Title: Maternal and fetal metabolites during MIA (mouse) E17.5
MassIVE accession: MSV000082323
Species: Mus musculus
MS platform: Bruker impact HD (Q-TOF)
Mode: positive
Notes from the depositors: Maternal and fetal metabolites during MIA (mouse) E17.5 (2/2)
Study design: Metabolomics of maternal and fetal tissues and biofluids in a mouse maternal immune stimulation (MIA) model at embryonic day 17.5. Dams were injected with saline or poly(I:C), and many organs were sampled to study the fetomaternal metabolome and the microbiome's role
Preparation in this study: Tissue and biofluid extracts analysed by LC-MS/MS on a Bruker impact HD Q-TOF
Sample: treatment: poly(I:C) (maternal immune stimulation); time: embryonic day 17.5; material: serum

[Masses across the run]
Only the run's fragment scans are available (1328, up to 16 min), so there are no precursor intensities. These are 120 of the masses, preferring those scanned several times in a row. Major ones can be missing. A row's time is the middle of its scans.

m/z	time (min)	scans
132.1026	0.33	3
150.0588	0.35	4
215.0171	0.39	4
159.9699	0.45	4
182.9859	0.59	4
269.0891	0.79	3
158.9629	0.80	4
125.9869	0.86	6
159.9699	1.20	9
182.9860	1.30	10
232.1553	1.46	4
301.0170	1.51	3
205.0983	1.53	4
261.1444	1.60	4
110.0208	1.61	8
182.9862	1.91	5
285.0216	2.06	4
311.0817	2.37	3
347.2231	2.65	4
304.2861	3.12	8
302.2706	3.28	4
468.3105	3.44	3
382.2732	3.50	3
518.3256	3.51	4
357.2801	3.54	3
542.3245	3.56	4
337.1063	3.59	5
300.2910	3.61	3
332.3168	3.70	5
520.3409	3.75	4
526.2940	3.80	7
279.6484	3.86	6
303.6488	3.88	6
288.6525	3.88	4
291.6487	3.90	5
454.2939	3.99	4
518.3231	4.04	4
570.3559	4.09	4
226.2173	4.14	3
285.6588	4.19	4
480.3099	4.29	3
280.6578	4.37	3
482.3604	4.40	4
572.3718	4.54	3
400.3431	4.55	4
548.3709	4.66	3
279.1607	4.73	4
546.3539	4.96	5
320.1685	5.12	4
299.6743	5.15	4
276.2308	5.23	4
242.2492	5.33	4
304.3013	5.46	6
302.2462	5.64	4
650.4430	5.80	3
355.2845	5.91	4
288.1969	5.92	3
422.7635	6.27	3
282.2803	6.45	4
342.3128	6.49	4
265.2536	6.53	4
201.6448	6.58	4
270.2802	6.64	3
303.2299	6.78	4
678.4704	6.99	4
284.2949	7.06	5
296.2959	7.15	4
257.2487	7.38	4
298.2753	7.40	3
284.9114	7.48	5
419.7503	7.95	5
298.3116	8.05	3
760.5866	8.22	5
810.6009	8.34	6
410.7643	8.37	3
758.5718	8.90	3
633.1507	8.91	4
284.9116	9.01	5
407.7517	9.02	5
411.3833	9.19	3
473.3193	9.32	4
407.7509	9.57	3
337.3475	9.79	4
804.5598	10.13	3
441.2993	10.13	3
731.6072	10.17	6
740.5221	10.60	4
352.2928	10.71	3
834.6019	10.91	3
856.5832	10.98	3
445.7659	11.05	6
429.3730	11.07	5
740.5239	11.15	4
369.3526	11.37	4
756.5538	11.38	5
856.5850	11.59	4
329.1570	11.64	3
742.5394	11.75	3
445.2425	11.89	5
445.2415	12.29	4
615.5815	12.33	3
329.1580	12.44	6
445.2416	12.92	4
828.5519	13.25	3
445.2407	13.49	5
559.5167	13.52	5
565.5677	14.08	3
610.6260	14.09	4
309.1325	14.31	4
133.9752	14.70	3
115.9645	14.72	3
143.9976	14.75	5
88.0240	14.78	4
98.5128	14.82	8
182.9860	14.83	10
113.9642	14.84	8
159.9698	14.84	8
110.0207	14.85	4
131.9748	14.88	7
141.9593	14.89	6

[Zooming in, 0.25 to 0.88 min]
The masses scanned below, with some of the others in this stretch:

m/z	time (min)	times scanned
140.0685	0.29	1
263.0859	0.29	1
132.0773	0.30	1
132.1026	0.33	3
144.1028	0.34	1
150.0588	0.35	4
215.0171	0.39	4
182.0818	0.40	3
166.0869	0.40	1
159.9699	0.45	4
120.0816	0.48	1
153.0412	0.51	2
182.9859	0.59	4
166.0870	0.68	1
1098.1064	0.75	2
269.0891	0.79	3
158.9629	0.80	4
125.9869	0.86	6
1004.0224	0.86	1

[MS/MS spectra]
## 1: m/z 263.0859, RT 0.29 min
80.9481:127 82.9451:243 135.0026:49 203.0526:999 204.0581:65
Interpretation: Tentative formulas, best first: C13H15N2O2S+ 0.08. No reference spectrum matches.

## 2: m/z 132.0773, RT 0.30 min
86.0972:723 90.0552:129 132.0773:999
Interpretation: The ion is C4H10N3O2+.

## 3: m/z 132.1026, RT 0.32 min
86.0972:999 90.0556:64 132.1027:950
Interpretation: Ion C6H14NO2+, likely [M+H]+ of C6H13NO2; structure open. (p = 0.99). Class: Carboxylic acids and derivatives.
Annotated peaks:
  132.1027 = C6H14NO2+ (precursor)
  90.0556 = C3H8NO2+
  86.0972 = C5H12N+
Ranked candidates for C6H13NO2 [M+H]+:
  2-(propylamino)propanoic acid, CCCNC(C)C(=O)O: 10%
  Leucine, CC(C)CC(N)C(=O)O: 9%
  none of these: 81%

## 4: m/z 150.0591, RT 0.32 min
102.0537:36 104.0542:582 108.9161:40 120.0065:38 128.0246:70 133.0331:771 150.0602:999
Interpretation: [M+H]+ of C5H11NO2S: Methionine, CSCCC(N)C(=O)O. (p = 0.90).
Annotated peaks:
  150.0602 = C5H12NO2S+ (precursor)
  133.0331 = C5H9O2S+
  104.0542 = C4H10NS+
Ranked candidates for C5H11NO2S [M+H]+:
  Methionine, CSCCC(N)C(=O)O: 90%
  none of these: 10%

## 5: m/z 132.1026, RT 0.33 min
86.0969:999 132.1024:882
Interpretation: Ion C6H14NO2+, likely [M+H]+ of C6H13NO2; structure open. (p = 0.92).
Annotated peaks:
  132.1024 = C6H14NO2+ (precursor)
  86.0969 = C5H12N+

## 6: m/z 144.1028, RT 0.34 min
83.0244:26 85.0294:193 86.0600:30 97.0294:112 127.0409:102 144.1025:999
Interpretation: Tentative composition C7H14NO2+. This scan alone may not settle the call.

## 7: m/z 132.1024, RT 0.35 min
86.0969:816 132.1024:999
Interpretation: Ion C6H14NO2+, likely [M+H]+ of C6H13NO2; structure open. (p = 0.99).
Annotated peaks:
  132.1024 = C6H14NO2+ (precursor)
  86.0969 = C5H12N+
Ranked candidates for C6H13NO2 [M+H]+:
  2-(propylamino)propanoic acid, CCCNC(C)C(=O)O: 10%
  Leucine, CC(C)CC(N)C(=O)O: 9%
  none of these: 81%

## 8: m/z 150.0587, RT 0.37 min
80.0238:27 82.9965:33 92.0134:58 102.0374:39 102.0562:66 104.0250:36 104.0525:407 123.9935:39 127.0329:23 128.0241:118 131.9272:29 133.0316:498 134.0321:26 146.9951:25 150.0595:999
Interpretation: [M+H]+ of C5H11NO2S, probably Methionine, CSCCC(N)C(=O)O. This scan alone may not settle the call. (p = 0.81).
Annotated peaks:
  150.0595 = C5H12NO2S+ (precursor)
  133.0316 = C5H9O2S+
  104.0525 = C4H10NS+
  102.0562 = C4H8NO2+
  102.0374 = C4H8NS+
  82.9965 = C4H3S+
Ranked candidates for C5H11NO2S [M+H]+:
  Methionine, CSCCC(N)C(=O)O: 81%
  none of these: 19%

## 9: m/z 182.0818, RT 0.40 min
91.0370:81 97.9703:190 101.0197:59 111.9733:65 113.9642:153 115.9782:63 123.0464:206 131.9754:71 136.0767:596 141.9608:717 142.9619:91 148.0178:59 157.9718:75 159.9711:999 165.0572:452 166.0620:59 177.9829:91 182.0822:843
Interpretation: The ion is C9H12NO3+. This scan alone may not settle the call. Much of the strong signal is not assigned to this ion.

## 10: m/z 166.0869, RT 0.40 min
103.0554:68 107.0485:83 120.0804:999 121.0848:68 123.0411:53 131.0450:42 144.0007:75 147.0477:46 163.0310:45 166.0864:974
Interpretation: Tentative composition C9H12NO2+. This scan alone may not settle the call. (p = 0.68).
Annotated peaks:
  166.0864 = C9H12NO2+ (precursor)
  120.0804 = C8H10N+
  107.0485 = C7H7O+
  103.0554 = C8H7+
Ranked candidates for C9H11NO2 [M+H]+:
  Phenylalanine, NC(Cc1ccccc1)C(=O)O: 41%
  none of these: 59%

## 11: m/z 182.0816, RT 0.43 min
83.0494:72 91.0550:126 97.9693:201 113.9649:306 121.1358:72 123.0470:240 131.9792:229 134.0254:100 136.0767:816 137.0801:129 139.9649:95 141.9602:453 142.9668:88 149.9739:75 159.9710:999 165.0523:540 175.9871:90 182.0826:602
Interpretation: The ion is C9H12NO3+. Much of the strong signal is not assigned to this ion.

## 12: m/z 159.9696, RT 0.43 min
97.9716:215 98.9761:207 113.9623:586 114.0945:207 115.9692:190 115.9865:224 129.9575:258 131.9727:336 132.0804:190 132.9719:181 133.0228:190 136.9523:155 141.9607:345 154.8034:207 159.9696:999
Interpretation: Tentative composition C4H2NO4S+. This scan alone may not settle the call.

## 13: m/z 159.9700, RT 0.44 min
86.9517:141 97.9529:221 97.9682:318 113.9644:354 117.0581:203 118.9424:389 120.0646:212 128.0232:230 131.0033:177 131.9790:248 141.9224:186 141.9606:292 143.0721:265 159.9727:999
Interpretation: Tentative composition C4H2NO4S+.

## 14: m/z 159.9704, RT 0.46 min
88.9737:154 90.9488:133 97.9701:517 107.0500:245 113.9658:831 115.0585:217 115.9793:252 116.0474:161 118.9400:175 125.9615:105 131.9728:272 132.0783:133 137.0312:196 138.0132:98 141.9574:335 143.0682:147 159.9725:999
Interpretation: Reads as inorganic or metal-containing ion. (p = 0.80)

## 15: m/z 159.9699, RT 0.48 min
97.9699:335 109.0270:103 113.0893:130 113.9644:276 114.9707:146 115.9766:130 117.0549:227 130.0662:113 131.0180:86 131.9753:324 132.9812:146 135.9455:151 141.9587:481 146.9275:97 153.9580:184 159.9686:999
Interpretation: Tentative composition C4H2NO4S+.

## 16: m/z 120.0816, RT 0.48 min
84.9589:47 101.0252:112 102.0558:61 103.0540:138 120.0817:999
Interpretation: The ion is C8H10N+. This scan alone may not settle the call.

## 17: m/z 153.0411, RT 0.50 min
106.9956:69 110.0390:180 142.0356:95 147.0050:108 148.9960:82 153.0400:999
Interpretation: Tentative composition C5H5N4O2+.

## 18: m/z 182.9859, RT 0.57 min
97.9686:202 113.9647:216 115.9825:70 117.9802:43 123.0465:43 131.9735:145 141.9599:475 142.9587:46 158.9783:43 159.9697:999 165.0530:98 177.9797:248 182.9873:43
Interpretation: Reads as inorganic or metal-containing ion. (p = 0.80)

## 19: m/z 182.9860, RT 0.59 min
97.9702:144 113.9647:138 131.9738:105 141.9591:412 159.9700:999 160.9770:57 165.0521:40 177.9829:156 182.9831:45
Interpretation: Reads as inorganic or metal-containing ion. (p = 0.80)

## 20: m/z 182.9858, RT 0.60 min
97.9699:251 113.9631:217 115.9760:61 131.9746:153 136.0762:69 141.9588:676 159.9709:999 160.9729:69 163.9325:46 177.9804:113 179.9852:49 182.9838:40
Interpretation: Reads as inorganic or metal-containing ion. (p = 0.80)

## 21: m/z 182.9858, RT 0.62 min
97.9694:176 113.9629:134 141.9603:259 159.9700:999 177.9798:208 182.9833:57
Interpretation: Reads as inorganic or metal-containing ion. (p = 0.80)

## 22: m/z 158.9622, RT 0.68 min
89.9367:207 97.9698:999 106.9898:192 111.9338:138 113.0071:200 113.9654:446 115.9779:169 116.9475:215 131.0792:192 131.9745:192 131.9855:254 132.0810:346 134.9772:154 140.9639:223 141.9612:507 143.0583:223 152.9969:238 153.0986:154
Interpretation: Reads as salt cluster ion. This scan alone may not settle the call. (p = 0.77)

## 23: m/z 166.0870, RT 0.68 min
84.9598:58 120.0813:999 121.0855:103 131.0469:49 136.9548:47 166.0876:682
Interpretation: Tentative composition C9H12NO2+. This scan alone may not settle the call. (p = 0.85).
Annotated peaks:
  166.0876 = C9H12NO2+ (precursor)
  120.0813 = C8H10N+
Ranked candidates:
  Cinnamic acid, O=C(O)C=Cc1ccccc1 as [M+NH4]+: 21%
  Phenylalanine, NC(Cc1ccccc1)C(=O)O as [M+H]+: 5%
  none of these: 74%

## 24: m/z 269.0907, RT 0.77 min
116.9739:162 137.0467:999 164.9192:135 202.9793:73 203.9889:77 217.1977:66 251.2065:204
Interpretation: [M+H]+ of C10H12N4O5, probably Inosine, O=c1nc[nH]c2c1ncn2C1OC(CO)C(O)C1O. This scan alone may not settle the call. (p = 0.85).
Annotated peaks:
  137.0467 = C5H5N4O+ (*n1cnc2c(=O)nc[nH]c21)
Ranked candidates for C10H12N4O5 [M+H]+:
  Inosine, O=c1nc[nH]c2c1ncn2C1OC(CO)C(O)C1O: 85%
  none of these: 15%

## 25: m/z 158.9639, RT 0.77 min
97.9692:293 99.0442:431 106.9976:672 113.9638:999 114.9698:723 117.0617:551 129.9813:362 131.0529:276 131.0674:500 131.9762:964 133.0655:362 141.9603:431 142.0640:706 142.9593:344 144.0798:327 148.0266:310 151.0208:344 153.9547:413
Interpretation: Reads as salt cluster ion. This scan alone may not settle the call. (p = 0.69)

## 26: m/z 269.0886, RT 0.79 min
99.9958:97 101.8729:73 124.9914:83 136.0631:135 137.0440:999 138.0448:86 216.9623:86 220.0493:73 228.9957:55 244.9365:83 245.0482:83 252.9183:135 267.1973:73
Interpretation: [M+H]+ of C10H12N4O5, probably Inosine, O=c1nc[nH]c2c1ncn2C1OC(CO)C(O)C1O. (p = 0.86).
Ranked candidates for C10H12N4O5 [M+H]+:
  Inosine, O=c1nc[nH]c2c1ncn2C1OC(CO)C(O)C1O: 86%
  none of these: 14%

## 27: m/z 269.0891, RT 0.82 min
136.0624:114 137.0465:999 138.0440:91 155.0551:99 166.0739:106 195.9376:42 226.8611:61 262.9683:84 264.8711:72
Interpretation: [M+H]+ of C10H12N4O5, probably Inosine, O=c1nc[nH]c2c1ncn2C1OC(CO)C(O)C1O. (p = 0.88).
Annotated peaks:
  137.0465 = C5H5N4O+ (*n1cnc2c(=O)nc[nH]c21)
Ranked candidates for C10H12N4O5 [M+H]+:
  Inosine, O=c1nc[nH]c2c1ncn2C1OC(CO)C(O)C1O: 88%
  none of these: 12%

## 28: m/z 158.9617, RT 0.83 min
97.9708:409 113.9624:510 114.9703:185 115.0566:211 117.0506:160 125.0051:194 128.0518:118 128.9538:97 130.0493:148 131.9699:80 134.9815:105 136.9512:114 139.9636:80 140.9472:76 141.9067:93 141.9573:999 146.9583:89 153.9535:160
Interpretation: Reads as salt cluster ion. This scan alone may not settle the call. (p = 0.77)

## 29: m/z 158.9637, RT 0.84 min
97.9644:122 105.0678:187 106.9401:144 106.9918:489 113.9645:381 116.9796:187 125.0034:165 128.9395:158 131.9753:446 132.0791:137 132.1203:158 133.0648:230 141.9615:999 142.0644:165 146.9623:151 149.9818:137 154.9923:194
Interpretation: Reads as salt cluster ion. This scan alone may not settle the call. (p = 0.61)

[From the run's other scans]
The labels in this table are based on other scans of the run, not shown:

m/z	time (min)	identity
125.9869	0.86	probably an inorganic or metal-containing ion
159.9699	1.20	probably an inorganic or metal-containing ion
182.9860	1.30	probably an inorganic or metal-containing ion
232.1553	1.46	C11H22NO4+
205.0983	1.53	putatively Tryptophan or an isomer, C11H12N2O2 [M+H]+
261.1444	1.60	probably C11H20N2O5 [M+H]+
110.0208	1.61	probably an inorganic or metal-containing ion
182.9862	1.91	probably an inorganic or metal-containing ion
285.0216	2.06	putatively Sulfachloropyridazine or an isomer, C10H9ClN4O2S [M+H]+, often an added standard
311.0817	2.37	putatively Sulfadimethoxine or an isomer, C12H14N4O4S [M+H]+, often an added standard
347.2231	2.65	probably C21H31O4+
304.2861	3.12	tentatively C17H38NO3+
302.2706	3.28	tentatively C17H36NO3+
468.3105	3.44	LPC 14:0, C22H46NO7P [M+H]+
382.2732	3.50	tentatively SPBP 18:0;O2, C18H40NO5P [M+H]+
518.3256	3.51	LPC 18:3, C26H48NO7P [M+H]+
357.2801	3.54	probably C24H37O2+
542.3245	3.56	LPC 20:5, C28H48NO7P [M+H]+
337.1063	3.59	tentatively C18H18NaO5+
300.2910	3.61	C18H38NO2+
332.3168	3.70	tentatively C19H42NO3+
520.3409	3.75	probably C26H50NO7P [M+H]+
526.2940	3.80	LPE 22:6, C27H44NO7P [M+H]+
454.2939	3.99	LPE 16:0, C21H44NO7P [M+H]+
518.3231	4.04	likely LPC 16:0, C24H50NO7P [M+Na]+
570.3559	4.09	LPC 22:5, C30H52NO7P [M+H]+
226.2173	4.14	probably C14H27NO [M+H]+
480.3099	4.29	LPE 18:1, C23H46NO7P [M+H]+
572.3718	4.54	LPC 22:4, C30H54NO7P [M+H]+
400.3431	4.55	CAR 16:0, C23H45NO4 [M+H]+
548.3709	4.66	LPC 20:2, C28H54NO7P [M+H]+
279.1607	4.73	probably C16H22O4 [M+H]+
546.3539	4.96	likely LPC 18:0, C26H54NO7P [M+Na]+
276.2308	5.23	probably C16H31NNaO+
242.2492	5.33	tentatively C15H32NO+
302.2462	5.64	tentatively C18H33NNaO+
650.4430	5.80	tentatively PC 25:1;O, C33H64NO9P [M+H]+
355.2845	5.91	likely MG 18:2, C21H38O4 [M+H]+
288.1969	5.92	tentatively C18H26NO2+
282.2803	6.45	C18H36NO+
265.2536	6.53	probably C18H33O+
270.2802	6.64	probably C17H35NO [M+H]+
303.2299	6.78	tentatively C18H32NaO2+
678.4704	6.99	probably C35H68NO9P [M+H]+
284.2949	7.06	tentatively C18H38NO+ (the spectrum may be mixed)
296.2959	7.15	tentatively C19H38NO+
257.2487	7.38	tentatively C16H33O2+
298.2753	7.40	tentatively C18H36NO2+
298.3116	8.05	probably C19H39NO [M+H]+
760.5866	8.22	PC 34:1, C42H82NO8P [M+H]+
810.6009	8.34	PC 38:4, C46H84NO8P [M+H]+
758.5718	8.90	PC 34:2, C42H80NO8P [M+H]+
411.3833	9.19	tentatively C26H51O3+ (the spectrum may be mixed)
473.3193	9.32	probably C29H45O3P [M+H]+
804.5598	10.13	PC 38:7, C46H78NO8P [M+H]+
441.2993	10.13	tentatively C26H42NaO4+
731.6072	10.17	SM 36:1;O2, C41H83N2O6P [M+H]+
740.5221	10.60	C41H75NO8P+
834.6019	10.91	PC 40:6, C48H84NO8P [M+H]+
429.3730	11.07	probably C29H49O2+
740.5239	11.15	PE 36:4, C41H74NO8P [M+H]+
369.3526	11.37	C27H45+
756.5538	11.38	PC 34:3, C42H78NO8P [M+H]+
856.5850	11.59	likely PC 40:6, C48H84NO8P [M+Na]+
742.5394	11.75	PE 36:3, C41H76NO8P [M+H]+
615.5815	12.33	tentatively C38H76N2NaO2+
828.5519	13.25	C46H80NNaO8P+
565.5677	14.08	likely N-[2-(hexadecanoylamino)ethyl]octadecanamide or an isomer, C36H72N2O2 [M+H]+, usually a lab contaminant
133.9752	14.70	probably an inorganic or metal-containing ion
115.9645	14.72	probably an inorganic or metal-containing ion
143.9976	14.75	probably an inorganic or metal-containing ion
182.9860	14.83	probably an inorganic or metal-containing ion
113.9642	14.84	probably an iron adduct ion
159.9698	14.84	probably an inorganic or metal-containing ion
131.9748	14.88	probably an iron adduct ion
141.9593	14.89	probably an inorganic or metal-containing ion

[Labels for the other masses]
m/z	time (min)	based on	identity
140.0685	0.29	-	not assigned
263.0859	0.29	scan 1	not assigned
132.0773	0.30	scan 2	probably C4H10N3O2+
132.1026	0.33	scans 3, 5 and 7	probably C6H13NO2 [M+H]+
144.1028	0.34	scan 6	tentatively C7H14NO2+
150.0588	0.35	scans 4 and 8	Methionine, C5H11NO2S [M+H]+
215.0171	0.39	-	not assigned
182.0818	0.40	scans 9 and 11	probably C9H12NO3+ (the spectrum may be mixed)
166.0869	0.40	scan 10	tentatively C9H12NO2+
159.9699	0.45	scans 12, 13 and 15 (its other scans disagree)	tentatively C4H2NO4S+
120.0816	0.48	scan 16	probably C8H10N+
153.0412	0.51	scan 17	tentatively C5H5N4O2+
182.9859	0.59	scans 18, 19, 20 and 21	probably an inorganic or metal-containing ion
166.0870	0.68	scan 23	tentatively C9H12NO2+
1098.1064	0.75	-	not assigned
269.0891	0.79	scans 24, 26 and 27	likely Inosine, C10H12N4O5 [M+H]+
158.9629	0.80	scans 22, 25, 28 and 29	probably a salt cluster ion
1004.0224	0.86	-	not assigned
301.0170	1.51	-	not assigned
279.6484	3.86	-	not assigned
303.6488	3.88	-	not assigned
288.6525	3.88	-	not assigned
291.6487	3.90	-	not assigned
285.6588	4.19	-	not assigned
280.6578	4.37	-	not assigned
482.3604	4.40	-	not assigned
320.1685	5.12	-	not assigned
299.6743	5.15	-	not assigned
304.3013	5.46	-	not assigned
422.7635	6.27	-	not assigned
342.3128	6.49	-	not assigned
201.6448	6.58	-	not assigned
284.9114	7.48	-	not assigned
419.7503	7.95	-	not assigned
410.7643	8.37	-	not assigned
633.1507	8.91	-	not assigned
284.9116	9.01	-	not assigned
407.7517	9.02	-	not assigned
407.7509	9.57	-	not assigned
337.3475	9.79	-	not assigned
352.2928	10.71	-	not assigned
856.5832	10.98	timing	probably [M+Na]+ of the molecule that gives 834.6019 (PC 40:6)
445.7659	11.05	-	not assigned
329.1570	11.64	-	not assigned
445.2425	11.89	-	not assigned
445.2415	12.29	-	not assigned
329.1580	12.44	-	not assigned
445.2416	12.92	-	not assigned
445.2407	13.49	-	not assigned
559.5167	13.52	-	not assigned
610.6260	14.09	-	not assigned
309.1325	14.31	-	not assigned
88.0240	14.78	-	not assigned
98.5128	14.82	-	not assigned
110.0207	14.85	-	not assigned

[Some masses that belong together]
- At 10.91 min, 2 masses probably come from one molecule, PC 40:6 (C48H84NO8P): 834.6019 [M+H]+ and 856.5832 [M+Na]+.